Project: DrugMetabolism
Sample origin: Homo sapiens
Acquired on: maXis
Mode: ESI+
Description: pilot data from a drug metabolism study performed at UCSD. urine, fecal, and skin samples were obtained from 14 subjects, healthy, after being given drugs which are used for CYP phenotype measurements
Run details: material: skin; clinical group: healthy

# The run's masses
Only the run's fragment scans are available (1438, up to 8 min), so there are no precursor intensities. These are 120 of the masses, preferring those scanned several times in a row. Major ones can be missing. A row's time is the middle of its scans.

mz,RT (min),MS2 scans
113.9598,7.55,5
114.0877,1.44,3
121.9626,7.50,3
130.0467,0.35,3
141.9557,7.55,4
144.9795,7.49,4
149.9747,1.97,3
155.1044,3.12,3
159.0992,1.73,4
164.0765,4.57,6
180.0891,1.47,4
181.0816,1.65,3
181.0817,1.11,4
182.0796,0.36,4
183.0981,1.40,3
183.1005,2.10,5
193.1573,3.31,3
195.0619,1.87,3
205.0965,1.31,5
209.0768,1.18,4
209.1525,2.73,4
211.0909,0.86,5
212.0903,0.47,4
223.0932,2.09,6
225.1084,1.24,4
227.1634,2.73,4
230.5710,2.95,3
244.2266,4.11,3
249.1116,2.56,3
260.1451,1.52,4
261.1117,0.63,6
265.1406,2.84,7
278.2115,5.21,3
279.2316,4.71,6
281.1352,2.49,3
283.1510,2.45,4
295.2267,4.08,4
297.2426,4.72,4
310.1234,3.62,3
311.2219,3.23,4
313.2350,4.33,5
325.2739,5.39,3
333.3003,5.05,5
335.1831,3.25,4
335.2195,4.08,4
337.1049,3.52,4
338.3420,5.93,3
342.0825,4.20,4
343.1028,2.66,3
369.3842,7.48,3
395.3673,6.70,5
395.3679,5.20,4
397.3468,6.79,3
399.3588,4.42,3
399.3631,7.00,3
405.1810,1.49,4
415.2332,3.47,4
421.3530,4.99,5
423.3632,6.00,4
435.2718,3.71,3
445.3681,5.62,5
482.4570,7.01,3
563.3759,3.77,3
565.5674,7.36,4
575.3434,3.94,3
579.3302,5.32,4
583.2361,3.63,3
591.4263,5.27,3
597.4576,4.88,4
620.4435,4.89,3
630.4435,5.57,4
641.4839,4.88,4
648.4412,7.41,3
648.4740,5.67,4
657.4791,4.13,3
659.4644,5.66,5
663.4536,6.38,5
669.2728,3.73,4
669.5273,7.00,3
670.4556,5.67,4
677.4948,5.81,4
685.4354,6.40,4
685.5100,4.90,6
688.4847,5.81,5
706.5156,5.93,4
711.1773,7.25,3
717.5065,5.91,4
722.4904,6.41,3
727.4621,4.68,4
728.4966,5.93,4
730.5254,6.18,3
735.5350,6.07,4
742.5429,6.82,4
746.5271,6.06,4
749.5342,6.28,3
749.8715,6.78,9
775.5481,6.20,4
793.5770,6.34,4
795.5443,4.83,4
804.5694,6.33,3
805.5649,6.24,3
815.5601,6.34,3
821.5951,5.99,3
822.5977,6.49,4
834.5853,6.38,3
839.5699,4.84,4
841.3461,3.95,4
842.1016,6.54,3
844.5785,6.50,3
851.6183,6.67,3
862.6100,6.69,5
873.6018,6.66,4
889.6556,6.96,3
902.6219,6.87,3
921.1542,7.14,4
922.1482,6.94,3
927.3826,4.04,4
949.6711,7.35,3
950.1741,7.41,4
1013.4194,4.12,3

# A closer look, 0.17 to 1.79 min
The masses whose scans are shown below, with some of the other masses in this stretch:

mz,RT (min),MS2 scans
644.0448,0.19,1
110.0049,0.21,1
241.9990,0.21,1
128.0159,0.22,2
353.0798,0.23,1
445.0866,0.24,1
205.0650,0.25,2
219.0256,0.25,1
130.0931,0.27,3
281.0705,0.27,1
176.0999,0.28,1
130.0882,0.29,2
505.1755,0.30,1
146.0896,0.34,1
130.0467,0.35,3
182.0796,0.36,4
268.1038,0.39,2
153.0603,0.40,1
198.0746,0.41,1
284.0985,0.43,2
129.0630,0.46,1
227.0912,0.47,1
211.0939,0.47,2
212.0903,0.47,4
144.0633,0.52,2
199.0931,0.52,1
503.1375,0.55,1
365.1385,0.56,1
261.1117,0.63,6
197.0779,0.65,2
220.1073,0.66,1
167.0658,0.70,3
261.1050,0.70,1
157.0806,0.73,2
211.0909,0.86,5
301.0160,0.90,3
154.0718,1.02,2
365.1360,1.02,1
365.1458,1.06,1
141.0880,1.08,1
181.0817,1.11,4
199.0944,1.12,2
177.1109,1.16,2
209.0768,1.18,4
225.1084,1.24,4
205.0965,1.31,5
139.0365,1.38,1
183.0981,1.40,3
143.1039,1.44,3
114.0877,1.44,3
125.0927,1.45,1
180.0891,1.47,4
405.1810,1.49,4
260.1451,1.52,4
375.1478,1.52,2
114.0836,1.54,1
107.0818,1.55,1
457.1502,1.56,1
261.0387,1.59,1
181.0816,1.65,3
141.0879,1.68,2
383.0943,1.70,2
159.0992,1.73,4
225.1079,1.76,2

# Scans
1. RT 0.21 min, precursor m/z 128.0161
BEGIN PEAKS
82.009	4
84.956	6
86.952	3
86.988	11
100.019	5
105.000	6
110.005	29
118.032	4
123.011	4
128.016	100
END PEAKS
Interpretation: Composition C5H6NOS+; not identified further.

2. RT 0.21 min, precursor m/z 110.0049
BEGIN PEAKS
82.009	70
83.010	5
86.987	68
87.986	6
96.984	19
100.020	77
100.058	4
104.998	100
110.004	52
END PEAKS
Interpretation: Tentative composition C5H4NS+. This ion alone may not settle the call. Much of the strong signal is not assigned to this ion.

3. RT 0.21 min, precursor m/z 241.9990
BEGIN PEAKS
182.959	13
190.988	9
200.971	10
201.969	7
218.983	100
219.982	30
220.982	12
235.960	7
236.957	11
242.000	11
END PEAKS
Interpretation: Reads as inorganic or metal-containing ion.

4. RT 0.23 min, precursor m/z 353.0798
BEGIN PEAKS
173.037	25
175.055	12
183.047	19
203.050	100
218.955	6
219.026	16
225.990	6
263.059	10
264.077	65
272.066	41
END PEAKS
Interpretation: Formula candidates: C15H17N2O6S+ 0.27.

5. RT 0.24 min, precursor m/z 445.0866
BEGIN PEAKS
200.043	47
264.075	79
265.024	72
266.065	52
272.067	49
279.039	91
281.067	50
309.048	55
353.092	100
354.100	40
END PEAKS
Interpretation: Reads as metal adduct ion. A better scan would help confirm this.

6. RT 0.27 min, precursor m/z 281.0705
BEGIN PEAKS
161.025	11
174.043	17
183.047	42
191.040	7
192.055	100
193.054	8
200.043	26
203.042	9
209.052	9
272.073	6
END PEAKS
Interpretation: Formula candidates: C11H13N4O3S+ 0.50.

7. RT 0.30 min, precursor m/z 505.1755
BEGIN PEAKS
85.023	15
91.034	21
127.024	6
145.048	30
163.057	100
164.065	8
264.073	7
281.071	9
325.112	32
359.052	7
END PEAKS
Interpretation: Ion C18H33O16+, likely [M+H]+ of C18H32O16; structure open. Much of the strong signal is not assigned to this ion.

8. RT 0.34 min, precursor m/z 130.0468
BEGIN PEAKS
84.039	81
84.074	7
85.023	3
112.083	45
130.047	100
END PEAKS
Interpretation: Composition C3H9NNaO3+; not identified further. A better scan would help confirm this.

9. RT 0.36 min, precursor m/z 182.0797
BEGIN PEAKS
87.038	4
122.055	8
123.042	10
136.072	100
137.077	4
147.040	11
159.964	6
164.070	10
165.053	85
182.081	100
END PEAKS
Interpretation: Composition C9H12NO3+; not identified further. A better scan would help confirm this.

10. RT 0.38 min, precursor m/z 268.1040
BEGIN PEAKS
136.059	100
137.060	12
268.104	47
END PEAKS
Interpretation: Likely Adenosine, Nc1ncnc2c1ncn2C1OC(CO)C(O)C1O (C10H13N5O4, [M+H]+). Class: Purine nucleosides.
Candidates for C10H13N5O4 [M+H]+, with the chance of each:
  90% Adenosine, Nc1ncnc2c1ncn2C1OC(CO)C(O)C1O
  10% something else

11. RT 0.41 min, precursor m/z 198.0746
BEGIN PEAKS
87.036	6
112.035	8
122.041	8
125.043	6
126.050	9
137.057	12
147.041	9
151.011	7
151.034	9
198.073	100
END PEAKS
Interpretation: Tentative composition C9H12NO4+. A better scan would help confirm this.

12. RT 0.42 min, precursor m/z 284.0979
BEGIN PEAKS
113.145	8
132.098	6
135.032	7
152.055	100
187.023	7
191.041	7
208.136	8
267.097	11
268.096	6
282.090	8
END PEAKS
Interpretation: Ion C10H14N5O5+, likely [M+H]+ of C10H13N5O5; structure open.
Peak formulas, by exact mass:
  191.041 = C4H7N4O5+ loss of C6H7N
  152.055 = C5H6N5O+

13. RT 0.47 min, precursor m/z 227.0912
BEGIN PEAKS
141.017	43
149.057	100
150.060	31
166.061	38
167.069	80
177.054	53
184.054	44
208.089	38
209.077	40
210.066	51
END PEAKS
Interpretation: Tentative composition C11H15O5+. Much of the strong signal is not assigned to this ion.

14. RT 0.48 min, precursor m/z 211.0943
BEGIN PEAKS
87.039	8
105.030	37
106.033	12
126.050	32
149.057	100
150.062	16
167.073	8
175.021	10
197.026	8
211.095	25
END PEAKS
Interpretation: Composition C11H15O4+; not identified further. A better scan would help confirm this. Much of the strong signal is not assigned to this ion.

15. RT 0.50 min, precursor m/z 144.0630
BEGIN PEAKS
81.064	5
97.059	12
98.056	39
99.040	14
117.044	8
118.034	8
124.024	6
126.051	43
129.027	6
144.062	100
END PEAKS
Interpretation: Composition C4H11NNaO3+; not identified further.
Peak formulas, by exact mass:
  144.062 = C4H11NNaO3+ (precursor)
  126.051 = C4H9NNaO2+ loss of H2O
  99.040 = C3H8NaO2+ loss of CH3NO
  98.056 = C3H9NNaO+ loss of CH2O2

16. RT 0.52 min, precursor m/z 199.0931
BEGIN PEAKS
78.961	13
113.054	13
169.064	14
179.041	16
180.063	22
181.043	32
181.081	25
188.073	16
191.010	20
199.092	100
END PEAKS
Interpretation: Losses from the precursor: H2O to 181.081.

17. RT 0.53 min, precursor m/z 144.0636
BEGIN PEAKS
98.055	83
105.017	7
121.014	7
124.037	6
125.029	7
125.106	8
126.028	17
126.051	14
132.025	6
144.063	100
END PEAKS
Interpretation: Composition C4H11NNaO3+; not identified further. A better scan would help confirm this.

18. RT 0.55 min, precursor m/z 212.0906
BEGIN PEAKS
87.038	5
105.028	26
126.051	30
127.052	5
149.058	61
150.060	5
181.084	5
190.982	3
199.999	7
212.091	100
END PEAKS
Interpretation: Ion C10H14NO4+, likely [M+NH4]+ of C10H10O4; structure open.

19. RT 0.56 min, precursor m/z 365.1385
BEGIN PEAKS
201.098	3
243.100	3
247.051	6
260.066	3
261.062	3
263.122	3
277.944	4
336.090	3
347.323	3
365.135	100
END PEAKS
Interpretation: Tentative composition C20H22NaO5+. This ion alone may not settle the call.

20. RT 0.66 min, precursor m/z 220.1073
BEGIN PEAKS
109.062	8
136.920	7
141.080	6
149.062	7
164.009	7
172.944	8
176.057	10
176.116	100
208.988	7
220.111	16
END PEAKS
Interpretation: Losses from the precursor: CO2 to 176.116. Formula candidates: C11H14N3O2+ 0.18.

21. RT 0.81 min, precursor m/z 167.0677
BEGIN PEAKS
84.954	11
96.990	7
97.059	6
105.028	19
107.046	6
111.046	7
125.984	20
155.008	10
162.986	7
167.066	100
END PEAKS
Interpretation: Losses from the precursor: C2H4O2 to 107.046.

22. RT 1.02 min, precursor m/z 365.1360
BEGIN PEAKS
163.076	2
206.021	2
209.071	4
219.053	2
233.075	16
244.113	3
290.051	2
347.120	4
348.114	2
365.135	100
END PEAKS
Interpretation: Composition C20H22NaO5+; not identified further. This ion alone may not settle the call.

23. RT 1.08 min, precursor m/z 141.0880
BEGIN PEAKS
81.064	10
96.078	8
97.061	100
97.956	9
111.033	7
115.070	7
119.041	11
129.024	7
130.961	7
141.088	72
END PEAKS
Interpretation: [M+Na]+ of C6H14O2; best candidate, uncertain: 2-Butoxyethanol, CCCCOCCO.
Candidates for C6H14O2 [M+Na]+, with the chance of each:
  59% 2-Butoxyethanol, CCCCOCCO
  41% something else
Peak formulas, by exact mass:
  141.088 = C6H14NaO2+ (precursor)
  97.061 = C4H10NaO+ loss of C2H4O

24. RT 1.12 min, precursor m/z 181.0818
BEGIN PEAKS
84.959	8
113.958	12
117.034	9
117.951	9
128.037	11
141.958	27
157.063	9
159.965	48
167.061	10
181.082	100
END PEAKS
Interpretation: Tentative composition C8H14NaO3+. This ion alone may not settle the call.

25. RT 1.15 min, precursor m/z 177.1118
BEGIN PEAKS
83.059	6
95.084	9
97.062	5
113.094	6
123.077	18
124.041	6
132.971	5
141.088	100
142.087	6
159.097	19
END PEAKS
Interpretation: Tentative composition C8H17O4+.

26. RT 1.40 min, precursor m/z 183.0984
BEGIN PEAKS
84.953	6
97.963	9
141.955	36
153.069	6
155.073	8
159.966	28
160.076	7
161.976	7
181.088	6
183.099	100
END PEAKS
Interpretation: Reads as inorganic or metal-containing ion. A better scan would help confirm this.

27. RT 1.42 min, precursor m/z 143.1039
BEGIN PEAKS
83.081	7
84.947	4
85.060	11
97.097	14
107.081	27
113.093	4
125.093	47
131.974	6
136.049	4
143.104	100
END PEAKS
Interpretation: Tentative composition C6H16NaO2+. This ion alone may not settle the call.

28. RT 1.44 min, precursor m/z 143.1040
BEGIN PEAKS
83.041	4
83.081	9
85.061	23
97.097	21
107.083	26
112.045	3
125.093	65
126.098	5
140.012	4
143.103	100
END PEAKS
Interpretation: Tentative composition C6H16NaO2+. This ion alone may not settle the call.
Peak formulas, by exact mass:
  143.103 = C6H16NaO2+ (precursor)
  125.093 = C6H14NaO+ loss of H2O

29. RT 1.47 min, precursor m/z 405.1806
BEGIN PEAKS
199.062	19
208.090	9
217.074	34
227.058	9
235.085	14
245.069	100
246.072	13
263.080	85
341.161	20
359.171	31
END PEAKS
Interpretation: Tentative composition C24H25N2O4+. A better scan would help confirm this.
Peak formulas, by exact mass:
  359.171 = C23H23N2O2+ loss of CH2O2
  341.161 = C23H21N2O+ loss of CH2O2 + H2O
  263.080 = C16H11N2O2+
  245.069 = C16H9N2O+
  235.085 = C15H11N2O+
  217.074 = C15H9N2+

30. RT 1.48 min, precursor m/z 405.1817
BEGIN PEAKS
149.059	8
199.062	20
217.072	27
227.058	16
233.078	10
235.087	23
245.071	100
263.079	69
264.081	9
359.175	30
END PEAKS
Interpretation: Tentative composition C24H25N2O4+. A better scan would help confirm this.
Peak formulas, by exact mass:
  359.175 = C23H23N2O2+ loss of CH2O2
  263.079 = C16H11N2O2+
  245.071 = C16H9N2O+
  235.087 = C15H11N2O+
  233.078 = C13H13O4+
  149.059 = C9H9O2+

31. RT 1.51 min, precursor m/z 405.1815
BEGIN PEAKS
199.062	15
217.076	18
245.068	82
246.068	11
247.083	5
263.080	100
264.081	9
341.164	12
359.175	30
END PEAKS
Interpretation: Tentative composition C24H25N2O4+. A better scan would help confirm this.
Peak formulas, by exact mass:
  359.175 = C23H23N2O2+ loss of CH2O2
  341.164 = C23H21N2O+ loss of CH2O2 + H2O
  263.080 = C16H11N2O2+
  245.068 = C16H9N2O+
  217.076 = C15H9N2+

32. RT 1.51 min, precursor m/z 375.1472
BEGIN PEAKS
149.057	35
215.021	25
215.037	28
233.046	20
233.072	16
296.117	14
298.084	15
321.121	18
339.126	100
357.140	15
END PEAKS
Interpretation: Level 4: C16H16F2N8O | [M+H]+.
Peak formulas, by exact mass:
  357.140 = C16H15F2N8+ loss of H2O
  298.084 = C13H9FN7O+ loss of C3H8FN

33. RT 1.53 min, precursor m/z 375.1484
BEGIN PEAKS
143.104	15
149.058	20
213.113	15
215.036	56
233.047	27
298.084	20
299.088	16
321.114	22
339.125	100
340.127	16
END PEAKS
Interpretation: Losses from the precursor: 2 H2O to 339.125, 3 H2O to 321.114.

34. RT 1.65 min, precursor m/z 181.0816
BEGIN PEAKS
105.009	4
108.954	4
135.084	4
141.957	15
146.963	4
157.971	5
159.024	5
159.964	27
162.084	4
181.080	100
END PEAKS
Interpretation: Reads as inorganic or metal-containing ion. A better scan would help confirm this.

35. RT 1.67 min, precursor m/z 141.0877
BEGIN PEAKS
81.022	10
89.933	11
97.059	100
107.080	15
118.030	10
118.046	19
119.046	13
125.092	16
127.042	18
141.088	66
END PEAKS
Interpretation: Tentative composition C6H14NaO2+. A better scan would help confirm this. Much of the strong signal is not assigned to this ion.

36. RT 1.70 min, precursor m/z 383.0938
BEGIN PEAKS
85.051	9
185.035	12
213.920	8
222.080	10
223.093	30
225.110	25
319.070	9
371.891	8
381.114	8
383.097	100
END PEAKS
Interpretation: Tentative composition C15H20NaO10+. A better scan would help confirm this.

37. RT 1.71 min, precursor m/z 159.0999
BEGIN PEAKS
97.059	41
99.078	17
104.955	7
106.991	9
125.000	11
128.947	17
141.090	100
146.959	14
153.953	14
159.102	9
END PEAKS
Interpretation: Composition C8H15O3+; not identified further. A better scan would help confirm this. Much of the strong signal is not assigned to this ion.

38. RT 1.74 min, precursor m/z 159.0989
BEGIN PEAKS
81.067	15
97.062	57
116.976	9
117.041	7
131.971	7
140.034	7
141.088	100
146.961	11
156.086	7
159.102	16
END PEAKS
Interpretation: Tentative composition C6H16NaO3+. This ion alone may not settle the call.
Peak formulas, by exact mass:
  141.088 = C6H14NaO2+ loss of H2O
  97.062 = C4H10NaO+ loss of C2H6O2

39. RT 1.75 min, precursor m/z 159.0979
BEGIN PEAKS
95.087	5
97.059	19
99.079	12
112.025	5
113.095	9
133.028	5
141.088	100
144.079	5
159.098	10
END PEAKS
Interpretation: Losses from the precursor: H2O to 141.088. Fragments with one fitting formula: 95.087 C7H11+.

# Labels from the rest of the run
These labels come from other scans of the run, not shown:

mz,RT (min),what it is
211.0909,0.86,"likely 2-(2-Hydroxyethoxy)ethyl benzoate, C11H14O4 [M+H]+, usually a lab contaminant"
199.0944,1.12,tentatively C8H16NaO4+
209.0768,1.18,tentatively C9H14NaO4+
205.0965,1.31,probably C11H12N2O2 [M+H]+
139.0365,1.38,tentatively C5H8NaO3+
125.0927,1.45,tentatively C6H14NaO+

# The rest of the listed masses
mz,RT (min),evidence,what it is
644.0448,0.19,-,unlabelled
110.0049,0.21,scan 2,tentatively C5H4NS+ (the spectrum may be mixed)
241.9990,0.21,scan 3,probably an inorganic or metal-containing ion
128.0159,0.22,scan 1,probably C5H6NOS+
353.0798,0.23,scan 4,unlabelled
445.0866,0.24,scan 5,probably a metal adduct ion
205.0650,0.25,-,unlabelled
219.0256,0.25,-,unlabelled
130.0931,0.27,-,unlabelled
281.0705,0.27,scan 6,unlabelled
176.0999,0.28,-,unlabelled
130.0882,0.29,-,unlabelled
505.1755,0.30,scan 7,probably C18H32O16 [M+H]+ (the spectrum may be mixed)
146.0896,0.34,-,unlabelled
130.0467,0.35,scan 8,probably C3H9NNaO3+
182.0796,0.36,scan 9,probably C9H12NO3+
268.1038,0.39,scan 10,"likely Adenosine, C10H13N5O4 [M+H]+"
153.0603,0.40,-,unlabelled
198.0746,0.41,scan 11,tentatively C9H12NO4+
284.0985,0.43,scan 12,probably C10H13N5O5 [M+H]+
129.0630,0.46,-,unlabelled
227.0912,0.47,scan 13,tentatively C11H15O5+ (the spectrum may be mixed)
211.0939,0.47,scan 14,probably C11H15O4+ (the spectrum may be mixed)
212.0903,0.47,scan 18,probably C10H10O4 [M+NH4]+
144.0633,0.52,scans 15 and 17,C4H11NNaO3+
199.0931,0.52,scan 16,unlabelled
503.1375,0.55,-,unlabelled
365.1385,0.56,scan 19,tentatively C20H22NaO5+
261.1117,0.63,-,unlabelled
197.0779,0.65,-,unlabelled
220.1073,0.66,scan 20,unlabelled
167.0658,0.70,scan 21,unlabelled
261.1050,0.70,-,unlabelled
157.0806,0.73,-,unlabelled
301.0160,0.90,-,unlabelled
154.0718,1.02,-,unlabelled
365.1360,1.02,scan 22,probably C20H22NaO5+
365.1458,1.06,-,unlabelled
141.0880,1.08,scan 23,"tentatively 2-Butoxyethanol, C6H14O2 [M+Na]+"
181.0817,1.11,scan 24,tentatively C8H14NaO3+
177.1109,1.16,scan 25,tentatively C8H17O4+
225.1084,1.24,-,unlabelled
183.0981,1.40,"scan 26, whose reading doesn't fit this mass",unlabelled
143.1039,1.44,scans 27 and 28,tentatively C6H16NaO2+
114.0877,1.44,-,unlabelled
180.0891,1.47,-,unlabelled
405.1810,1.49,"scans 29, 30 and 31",tentatively C24H25N2O4+
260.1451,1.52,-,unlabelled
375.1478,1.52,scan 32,probably C16H16F2N8O [M+H]+
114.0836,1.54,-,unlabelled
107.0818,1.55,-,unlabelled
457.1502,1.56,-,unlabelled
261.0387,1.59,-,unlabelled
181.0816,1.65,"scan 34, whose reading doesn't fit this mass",unlabelled
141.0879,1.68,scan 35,tentatively C6H14NaO2+ (the spectrum may be mixed)
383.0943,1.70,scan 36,tentatively C15H20NaO10+
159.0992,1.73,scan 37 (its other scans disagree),probably C8H15O3+ (the spectrum may be mixed)
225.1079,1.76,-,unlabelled